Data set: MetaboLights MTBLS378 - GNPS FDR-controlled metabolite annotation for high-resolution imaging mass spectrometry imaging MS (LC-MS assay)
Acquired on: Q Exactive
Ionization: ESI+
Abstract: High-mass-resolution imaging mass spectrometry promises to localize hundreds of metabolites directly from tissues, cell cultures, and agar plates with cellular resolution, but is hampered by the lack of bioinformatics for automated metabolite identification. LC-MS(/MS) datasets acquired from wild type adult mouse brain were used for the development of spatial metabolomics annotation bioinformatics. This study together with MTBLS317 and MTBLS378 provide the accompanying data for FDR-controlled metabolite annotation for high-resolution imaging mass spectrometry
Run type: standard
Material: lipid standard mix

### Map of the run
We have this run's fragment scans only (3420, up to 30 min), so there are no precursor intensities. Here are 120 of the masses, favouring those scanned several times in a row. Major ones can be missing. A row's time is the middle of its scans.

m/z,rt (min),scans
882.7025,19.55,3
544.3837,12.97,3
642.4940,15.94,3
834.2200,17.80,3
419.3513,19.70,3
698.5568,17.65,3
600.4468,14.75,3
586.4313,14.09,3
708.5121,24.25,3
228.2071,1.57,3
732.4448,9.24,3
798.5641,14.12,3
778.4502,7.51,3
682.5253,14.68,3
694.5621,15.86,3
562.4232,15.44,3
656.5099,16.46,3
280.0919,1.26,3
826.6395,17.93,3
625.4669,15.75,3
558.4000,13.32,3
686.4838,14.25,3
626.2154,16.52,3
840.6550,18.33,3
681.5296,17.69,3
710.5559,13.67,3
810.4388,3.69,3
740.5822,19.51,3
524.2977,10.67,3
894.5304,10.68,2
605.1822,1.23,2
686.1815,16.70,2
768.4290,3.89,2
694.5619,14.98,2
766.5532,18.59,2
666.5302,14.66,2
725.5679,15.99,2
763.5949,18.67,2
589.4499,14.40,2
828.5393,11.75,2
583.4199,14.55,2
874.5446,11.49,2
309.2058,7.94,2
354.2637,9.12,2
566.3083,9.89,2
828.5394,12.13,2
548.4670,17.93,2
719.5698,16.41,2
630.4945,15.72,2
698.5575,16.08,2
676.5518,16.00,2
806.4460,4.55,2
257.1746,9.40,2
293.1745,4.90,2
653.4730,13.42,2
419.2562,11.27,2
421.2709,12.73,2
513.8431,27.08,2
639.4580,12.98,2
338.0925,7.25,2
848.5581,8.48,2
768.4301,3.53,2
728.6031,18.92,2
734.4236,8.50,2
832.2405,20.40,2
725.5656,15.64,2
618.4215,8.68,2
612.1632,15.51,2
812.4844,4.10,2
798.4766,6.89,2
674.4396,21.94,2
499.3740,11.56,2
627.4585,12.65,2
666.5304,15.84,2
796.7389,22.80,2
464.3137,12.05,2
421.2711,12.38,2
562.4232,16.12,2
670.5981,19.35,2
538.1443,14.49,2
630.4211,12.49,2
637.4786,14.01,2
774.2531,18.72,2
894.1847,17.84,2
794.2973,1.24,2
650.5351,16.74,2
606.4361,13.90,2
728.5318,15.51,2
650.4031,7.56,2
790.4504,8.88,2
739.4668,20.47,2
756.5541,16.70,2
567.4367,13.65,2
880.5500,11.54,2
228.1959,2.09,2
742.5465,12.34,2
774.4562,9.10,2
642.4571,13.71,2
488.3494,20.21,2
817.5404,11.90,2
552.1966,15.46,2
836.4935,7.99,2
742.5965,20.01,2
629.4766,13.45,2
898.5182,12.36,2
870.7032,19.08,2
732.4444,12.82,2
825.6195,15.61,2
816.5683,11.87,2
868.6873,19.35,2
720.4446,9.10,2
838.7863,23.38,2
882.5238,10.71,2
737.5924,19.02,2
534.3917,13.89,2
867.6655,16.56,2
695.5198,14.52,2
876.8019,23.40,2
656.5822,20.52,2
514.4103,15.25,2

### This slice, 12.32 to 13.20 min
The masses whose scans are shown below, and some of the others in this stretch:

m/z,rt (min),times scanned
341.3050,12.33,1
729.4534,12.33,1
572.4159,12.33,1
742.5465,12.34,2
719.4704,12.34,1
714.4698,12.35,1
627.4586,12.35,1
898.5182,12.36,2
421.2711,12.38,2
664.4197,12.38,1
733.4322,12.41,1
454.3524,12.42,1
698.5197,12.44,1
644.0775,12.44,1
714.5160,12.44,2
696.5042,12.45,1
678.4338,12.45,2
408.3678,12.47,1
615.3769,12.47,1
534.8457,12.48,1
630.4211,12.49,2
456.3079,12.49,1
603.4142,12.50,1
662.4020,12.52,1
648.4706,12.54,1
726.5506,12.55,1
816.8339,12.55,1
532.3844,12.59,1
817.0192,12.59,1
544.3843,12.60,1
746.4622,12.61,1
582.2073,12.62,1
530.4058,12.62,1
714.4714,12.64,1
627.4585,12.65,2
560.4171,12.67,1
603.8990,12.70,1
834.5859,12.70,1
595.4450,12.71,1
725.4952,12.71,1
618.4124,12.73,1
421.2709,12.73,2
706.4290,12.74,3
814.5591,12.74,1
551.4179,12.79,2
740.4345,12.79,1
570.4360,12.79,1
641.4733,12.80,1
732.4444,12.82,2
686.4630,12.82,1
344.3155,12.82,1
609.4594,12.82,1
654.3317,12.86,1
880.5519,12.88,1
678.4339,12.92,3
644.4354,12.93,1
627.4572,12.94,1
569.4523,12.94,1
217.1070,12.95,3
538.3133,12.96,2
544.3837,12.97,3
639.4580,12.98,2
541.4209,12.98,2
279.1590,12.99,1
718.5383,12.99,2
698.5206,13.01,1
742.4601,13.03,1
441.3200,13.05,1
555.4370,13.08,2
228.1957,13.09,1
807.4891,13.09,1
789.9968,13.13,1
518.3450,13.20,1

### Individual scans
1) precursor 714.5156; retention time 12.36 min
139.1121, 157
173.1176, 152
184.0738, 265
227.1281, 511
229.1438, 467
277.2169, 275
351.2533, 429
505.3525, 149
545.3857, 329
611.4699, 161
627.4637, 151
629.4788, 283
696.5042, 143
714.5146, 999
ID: Precursor loses H2O to 696.5042. Small ions: 173.1176 C9H17O3+, 139.1121 C9H15O+. No confident formula. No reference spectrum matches.

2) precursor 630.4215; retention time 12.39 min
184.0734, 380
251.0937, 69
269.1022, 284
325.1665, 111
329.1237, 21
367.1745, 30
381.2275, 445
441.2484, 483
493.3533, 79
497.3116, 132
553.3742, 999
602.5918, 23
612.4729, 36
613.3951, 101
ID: Candidate ion formulas, none certain: C33H60NO10+, score 0.16. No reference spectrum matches.

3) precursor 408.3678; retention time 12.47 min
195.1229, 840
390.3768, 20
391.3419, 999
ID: Likely formula C22H46O5 ([M+NH4]+, ion C22H50NO5+).
Annotated peaks:
195.1229 C8H19O5+
391.3419 C22H47O5+ (NH3 lost)
Candidates for C22H46O5 [M+NH4]+, with the chance of each:
2-[2-[2-(2-tetradecoxyethoxy)ethoxy]ethoxy]ethanol, CCCCCCCCCCCCCCOCCOCCOCCOCCO: 0.50
none of these: 0.50

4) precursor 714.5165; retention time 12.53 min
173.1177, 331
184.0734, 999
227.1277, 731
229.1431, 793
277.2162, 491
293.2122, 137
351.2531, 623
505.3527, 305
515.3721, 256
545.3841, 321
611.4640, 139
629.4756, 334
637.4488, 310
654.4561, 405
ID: Small ions: 173.1177 C9H17O3+. No confident formula. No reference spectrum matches.

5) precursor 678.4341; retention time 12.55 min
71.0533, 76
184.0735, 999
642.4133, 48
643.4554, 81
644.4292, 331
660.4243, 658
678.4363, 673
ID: Candidate ion formulas, none certain: C34H65NO10P+, score 0.56; C36H60N3O9+, score 0.15. Top candidate: [M+H]+ of C34H64NO10P. Assuming C34H65NO10P+: assigned ions: 660.4243 C34H63NO9P+, 642.4133 C34H61NO8P+. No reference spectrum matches.

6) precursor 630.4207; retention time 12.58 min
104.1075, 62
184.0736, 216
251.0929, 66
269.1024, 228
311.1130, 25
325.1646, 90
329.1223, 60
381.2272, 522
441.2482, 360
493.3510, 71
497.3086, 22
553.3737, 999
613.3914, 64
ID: Small ions: 104.1075 C5H14NO+. No confident formula. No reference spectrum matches.

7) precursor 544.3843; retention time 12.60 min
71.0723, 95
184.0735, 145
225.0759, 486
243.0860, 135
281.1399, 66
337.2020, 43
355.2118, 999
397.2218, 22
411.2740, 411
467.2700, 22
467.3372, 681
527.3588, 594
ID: No confident formula. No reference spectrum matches.

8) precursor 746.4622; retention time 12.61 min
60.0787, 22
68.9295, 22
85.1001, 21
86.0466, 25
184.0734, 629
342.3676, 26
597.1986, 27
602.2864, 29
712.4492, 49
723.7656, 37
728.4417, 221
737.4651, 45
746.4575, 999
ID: Tentatively the lipid PC 30:4;O3 (C38H68NO11P, [M+H]+). This scan alone may not settle the call.

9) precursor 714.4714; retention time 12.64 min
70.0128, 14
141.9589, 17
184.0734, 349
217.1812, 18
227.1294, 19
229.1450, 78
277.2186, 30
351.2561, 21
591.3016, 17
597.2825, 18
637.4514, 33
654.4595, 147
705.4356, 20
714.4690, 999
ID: Ion formula probably C38H69NO9P+. Class: Glycerophospholipids. This scan alone may not settle the call.

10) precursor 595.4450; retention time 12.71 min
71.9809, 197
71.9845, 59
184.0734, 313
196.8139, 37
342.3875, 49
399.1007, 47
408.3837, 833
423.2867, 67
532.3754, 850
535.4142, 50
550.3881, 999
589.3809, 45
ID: Ion formula probably C30H64N2O7P+. This scan alone may not settle the call.
Annotated peaks:
408.3837 C26H50NO2+
423.2867 C21H44O6P+
532.3754 C28H55NO6P+
535.4142 C29H60O6P+ (CH4N2O lost)
550.3881 C28H57NO7P+ (C2H7N lost)

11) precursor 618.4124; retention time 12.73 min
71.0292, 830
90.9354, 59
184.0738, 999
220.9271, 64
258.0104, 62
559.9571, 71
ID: [M+H]+ of PC 24:2, C32H60NO8P (rule-based lipid annotation).

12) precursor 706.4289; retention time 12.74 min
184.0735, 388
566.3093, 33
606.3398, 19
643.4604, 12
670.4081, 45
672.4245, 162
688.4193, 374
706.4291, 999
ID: Ion formula probably C35H65NO11P+.
Annotated peaks:
566.3093 C26H49NO10P+
606.3398 C29H53NO10P+
670.4081 C35H61NO9P+ (2 H2O lost)
688.4193 C35H63NO10P+ (H2O lost)
706.4291 C35H65NO11P+ (precursor)

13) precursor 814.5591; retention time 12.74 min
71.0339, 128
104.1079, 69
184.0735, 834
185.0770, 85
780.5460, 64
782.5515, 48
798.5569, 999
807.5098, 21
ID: Ion formula probably C44H81NO10P+. This scan alone may not settle the call.

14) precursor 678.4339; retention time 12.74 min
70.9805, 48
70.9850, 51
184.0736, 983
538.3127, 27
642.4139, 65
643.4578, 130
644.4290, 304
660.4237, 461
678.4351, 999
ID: Candidate ion formulas, none certain: C36H60N3O9+, score 0.16. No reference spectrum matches.

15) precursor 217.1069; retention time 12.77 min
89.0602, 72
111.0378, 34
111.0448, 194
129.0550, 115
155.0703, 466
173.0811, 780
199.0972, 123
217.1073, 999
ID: Tentatively Lactone G (AA-DEG), O=C1CCCCC(=O)OCCOCCO1 or a related isomer (C10H16O5, [M+H]+).
Annotated peaks:
89.0602 C4H9O2+
111.0448 C6H7O2+
129.0550 C6H9O3+ (C4H8O2 lost)
155.0703 C8H11O3+ (C2H6O2 lost)
173.0811 C8H13O4+ (C2H4O lost)
199.0972 C10H15O4+ (H2O lost)
217.1073 C10H17O5+ (precursor)
Candidates, with the chance of each:
Lactone G (AA-DEG), O=C1CCCCC(=O)OCCOCCO1 as [M+H]+: 0.32
bis(2-hydroxyethyl) hexanedioate, O=C(CCCCC(=O)OCCO)OCCO as [M+H-H2O]+: 0.07
6-[2-(2-hydroxyethoxy)ethoxy]-6-oxohexanoic acid, O=C(O)CCCCC(=O)OCCOCCO as [M+H-H2O]+: 0.06
none of these: 0.55

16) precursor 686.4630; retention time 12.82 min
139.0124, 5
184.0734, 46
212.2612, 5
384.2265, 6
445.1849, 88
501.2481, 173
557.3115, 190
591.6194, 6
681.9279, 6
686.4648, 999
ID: Ion formula probably C40H64NO8+. This scan alone may not settle the call.
Annotated peaks:
445.1849 C24H29O8+
501.2481 C28H37O8+
557.3115 C32H45O8+
686.4648 C40H64NO8+ (precursor)
Candidates for C40H60O8 [M+NH4]+, with the chance of each:
CC(C)(C)c1cc(CCC(=O)OCC2(COC(=O)CCc3cc(C(C)(C)C)c(O)c(C(C)(C)C)c3)COCOC2)cc(C(C)(C)C)c1O (in silico): 0.11
none of these: 0.89

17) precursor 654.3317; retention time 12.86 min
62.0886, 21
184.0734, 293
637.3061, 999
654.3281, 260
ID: Ion formula probably C33H54NO8P2+. This scan alone may not settle the call.
Annotated peaks:
637.3061 C33H51O8P2+ (NH3 lost)
654.3281 C33H54NO8P2+ (precursor)

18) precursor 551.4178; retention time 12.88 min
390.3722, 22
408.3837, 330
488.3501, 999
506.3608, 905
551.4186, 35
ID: Ion formula probably C28H60N2O6P+. This scan alone may not settle the call.
Annotated peaks:
408.3837 C26H50NO2+
488.3501 C26H51NO5P+
506.3608 C26H53NO6P+ (C2H7N lost)
551.4186 C28H60N2O6P+ (precursor)

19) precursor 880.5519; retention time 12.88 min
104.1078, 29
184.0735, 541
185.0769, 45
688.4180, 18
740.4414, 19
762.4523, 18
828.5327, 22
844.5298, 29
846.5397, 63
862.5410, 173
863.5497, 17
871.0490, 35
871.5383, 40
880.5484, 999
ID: Precursor loses H2O to 862.5410. Small ions: 104.1078 C5H14NO+. No confident formula. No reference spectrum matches.

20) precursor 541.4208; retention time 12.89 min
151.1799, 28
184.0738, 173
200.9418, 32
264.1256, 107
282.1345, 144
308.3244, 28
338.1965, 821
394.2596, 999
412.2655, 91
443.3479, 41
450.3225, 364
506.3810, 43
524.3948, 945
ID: No confident formula. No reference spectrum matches.

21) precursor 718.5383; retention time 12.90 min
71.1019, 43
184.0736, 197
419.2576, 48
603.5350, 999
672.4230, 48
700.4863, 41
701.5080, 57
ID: Ion formula probably C39H77NO8P+. Another ion of the same compound would help confirm this.
Annotated peaks:
419.2576 C21H40O6P+

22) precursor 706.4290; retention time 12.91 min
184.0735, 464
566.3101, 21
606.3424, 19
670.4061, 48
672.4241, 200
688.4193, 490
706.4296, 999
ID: Ion formula probably C35H65NO11P+.
Annotated peaks:
566.3101 C26H49NO10P+
670.4061 C35H61NO9P+ (2 H2O lost)
688.4193 C35H63NO10P+ (H2O lost)
706.4296 C35H65NO11P+ (precursor)

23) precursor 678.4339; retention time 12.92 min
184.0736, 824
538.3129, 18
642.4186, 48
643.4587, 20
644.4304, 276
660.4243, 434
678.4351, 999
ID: Candidate ion formulas, none certain: C36H60N3O9+, score 0.15. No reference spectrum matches.

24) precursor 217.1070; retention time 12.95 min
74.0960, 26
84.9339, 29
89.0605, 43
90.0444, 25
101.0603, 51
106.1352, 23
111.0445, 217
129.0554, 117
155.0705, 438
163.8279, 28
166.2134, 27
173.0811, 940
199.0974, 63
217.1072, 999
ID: Ion formula probably C10H17O5+. This spectrum alone may not be enough to confirm it.
Annotated peaks:
89.0605 C4H9O2+
101.0603 C5H9O2+
111.0445 C6H7O2+
129.0554 C6H9O3+ (C4H8O2 lost)
155.0705 C8H11O3+ (C2H6O2 lost)
173.0811 C8H13O4+ (C2H4O lost)
199.0974 C10H15O4+ (H2O lost)
217.1072 C10H17O5+ (precursor)
Candidates, with the chance of each:
bis(2-hydroxyethyl) hexanedioate, O=C(CCCCC(=O)OCCO)OCCO as [M+H-H2O]+: 0.07
Lactone G (AA-DEG), O=C1CCCCC(=O)OCCOCCO1 as [M+H]+: 0.07
6-[2-(2-hydroxyethoxy)ethoxy]-6-oxohexanoic acid, O=C(O)CCCCC(=O)OCCOCCO as [M+H-H2O]+: 0.05
none of these: 0.81

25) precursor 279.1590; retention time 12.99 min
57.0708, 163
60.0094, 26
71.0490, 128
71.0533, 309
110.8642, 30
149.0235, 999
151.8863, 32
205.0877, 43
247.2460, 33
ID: Tentatively Dibutyl phthalate, CCCCOC(=O)c1ccccc1C(=O)OCCCC or a related isomer (C16H22O4, [M+H]+). This scan alone may not settle the call.
Annotated peaks:
57.0708 C4H9+
71.0490 C4H7O+
149.0235 C8H5O3+

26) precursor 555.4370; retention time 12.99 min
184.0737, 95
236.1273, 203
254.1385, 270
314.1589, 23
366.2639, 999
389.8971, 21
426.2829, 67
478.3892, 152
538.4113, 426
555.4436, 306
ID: Candidate ion formulas, none certain: C31H59N2O6+, score 0.58. Top candidate: [M+NH4]+ of C31H55NO6. Assuming C31H59N2O6+: assigned ions: 538.4113 C31H56NO6+, 478.3892 C29H52NO4+, 366.2639 C21H36NO4+, 254.1385 C13H20NO4+, 236.1273 C13H18NO3+. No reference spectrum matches.

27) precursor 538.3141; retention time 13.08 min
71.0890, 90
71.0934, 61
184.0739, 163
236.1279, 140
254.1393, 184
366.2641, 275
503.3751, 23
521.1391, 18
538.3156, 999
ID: Candidate ion formulas, none certain: C23H50NNaO9P+, score 0.48. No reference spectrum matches.

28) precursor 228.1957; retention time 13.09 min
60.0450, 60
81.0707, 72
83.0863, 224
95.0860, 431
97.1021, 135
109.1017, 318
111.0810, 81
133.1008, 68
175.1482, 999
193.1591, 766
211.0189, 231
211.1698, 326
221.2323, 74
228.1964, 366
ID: Composition C13H26NO2+; not identified further.
Annotated peaks:
60.0450 C2H6NO+
81.0707 C6H9+
83.0863 C6H11+
95.0860 C7H11+
97.1021 C7H13+
109.1017 C8H13+
111.0810 C7H11O+
133.1008 C10H13+
175.1482 C13H19+ (2 H2O + NH3 lost)
193.1591 C13H21O+ (H2O + NH3 lost)
211.1698 C13H23O2+ (NH3 lost)
228.1964 C13H26NO2+ (precursor)

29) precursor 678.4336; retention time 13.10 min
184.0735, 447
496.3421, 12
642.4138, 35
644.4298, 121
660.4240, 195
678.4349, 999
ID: Candidate ion formulas, none certain: C32H66NNaO10P+, score 0.29; C36H60N3O9+, score 0.09. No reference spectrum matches.

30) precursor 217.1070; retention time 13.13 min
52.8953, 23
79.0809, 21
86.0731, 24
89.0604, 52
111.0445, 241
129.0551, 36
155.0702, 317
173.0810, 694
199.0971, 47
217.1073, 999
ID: Tentatively Lactone G (AA-DEG), O=C1CCCCC(=O)OCCOCCO1 or a related isomer (C10H16O5, [M+H]+).
Annotated peaks:
89.0604 C4H9O2+
111.0445 C6H7O2+
129.0551 C6H9O3+ (C4H8O2 lost)
155.0702 C8H11O3+ (C2H6O2 lost)
173.0810 C8H13O4+ (C2H4O lost)
199.0971 C10H15O4+ (H2O lost)
217.1073 C10H17O5+ (precursor)
Candidates, with the chance of each:
Lactone G (AA-DEG), O=C1CCCCC(=O)OCCOCCO1 as [M+H]+: 0.32
bis(2-hydroxyethyl) hexanedioate, O=C(CCCCC(=O)OCCO)OCCO as [M+H-H2O]+: 0.07
6-[2-(2-hydroxyethoxy)ethoxy]-6-oxohexanoic acid, O=C(O)CCCCC(=O)OCCOCCO as [M+H-H2O]+: 0.06
none of these: 0.55

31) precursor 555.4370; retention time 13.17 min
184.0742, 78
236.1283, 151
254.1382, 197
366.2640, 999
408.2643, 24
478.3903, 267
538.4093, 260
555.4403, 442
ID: Precursor loses NH3 to 538.4093. Candidate ion formulas, none certain: C31H59N2O6+, score 0.50. Top candidate: [M+NH4]+ of C31H55NO6. Assuming C31H59N2O6+: fragment formulas: 538.4093 C31H56NO6+, 478.3903 C29H52NO4+, 366.2640 C21H36NO4+, 254.1382 C13H20NO4+, 236.1283 C13H18NO3+. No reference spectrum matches.

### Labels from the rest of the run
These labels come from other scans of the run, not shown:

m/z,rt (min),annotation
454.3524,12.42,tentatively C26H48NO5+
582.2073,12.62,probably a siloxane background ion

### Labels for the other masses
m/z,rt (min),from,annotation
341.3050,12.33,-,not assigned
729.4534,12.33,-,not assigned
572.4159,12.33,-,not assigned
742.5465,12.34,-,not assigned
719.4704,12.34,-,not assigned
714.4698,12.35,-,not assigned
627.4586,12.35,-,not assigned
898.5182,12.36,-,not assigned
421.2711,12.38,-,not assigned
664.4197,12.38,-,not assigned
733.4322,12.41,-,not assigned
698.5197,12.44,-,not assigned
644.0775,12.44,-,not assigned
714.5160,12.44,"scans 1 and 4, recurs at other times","not assigned (perhaps background, or a peak's tail)"
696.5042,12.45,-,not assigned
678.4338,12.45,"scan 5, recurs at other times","not assigned (perhaps background, or a peak's tail)"
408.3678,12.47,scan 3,probably C22H46O5 [M+NH4]+
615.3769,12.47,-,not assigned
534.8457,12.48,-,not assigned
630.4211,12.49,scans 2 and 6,not assigned
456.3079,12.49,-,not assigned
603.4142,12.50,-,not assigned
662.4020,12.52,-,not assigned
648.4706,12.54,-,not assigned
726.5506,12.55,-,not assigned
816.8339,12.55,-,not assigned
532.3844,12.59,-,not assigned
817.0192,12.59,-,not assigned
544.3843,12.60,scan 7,not assigned
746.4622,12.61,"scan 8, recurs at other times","tentatively PC 30:4;O3, C38H68NO11P [M+H]+ (perhaps background, or a peak's tail)"
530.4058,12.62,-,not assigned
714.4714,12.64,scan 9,tentatively C38H69NO9P+
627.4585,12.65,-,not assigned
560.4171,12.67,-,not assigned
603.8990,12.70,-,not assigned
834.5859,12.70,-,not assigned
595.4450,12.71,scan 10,tentatively C30H64N2O7P+
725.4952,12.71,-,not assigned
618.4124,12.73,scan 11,"PC 24:2, C32H60NO8P [M+H]+"
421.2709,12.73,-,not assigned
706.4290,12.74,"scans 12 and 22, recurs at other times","tentatively C35H65NO11P+ (perhaps background, or a peak's tail)"
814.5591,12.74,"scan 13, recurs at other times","tentatively C44H81NO10P+ (perhaps background, or a peak's tail)"
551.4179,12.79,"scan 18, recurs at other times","tentatively C28H60N2O6P+ (perhaps background, or a peak's tail)"
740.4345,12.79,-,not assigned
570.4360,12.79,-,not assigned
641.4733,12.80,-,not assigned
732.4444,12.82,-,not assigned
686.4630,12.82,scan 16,tentatively C40H64NO8+
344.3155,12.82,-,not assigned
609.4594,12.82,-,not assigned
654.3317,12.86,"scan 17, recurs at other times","tentatively C33H54NO8P2+ (perhaps background, or a peak's tail)"
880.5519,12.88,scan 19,not assigned
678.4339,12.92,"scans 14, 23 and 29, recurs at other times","not assigned (perhaps background, or a peak's tail)"
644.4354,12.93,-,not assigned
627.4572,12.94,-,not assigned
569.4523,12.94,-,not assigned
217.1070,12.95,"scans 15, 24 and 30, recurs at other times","tentatively Lactone G (AA-DEG) or an isomer, C10H16O5 [M+H]+, usually a lab contaminant (perhaps background, or a peak's tail)"
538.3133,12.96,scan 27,not assigned
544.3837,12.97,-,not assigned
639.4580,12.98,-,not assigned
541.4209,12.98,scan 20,not assigned
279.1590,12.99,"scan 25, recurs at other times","tentatively Dibutyl phthalate or an isomer, C16H22O4 [M+H]+, usually a lab contaminant (perhaps background, or a peak's tail)"
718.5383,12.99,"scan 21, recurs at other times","tentatively C39H77NO8P+ (perhaps background, or a peak's tail)"
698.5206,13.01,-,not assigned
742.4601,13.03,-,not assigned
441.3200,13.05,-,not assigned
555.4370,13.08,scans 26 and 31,not assigned
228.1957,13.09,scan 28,C13H26NO2+
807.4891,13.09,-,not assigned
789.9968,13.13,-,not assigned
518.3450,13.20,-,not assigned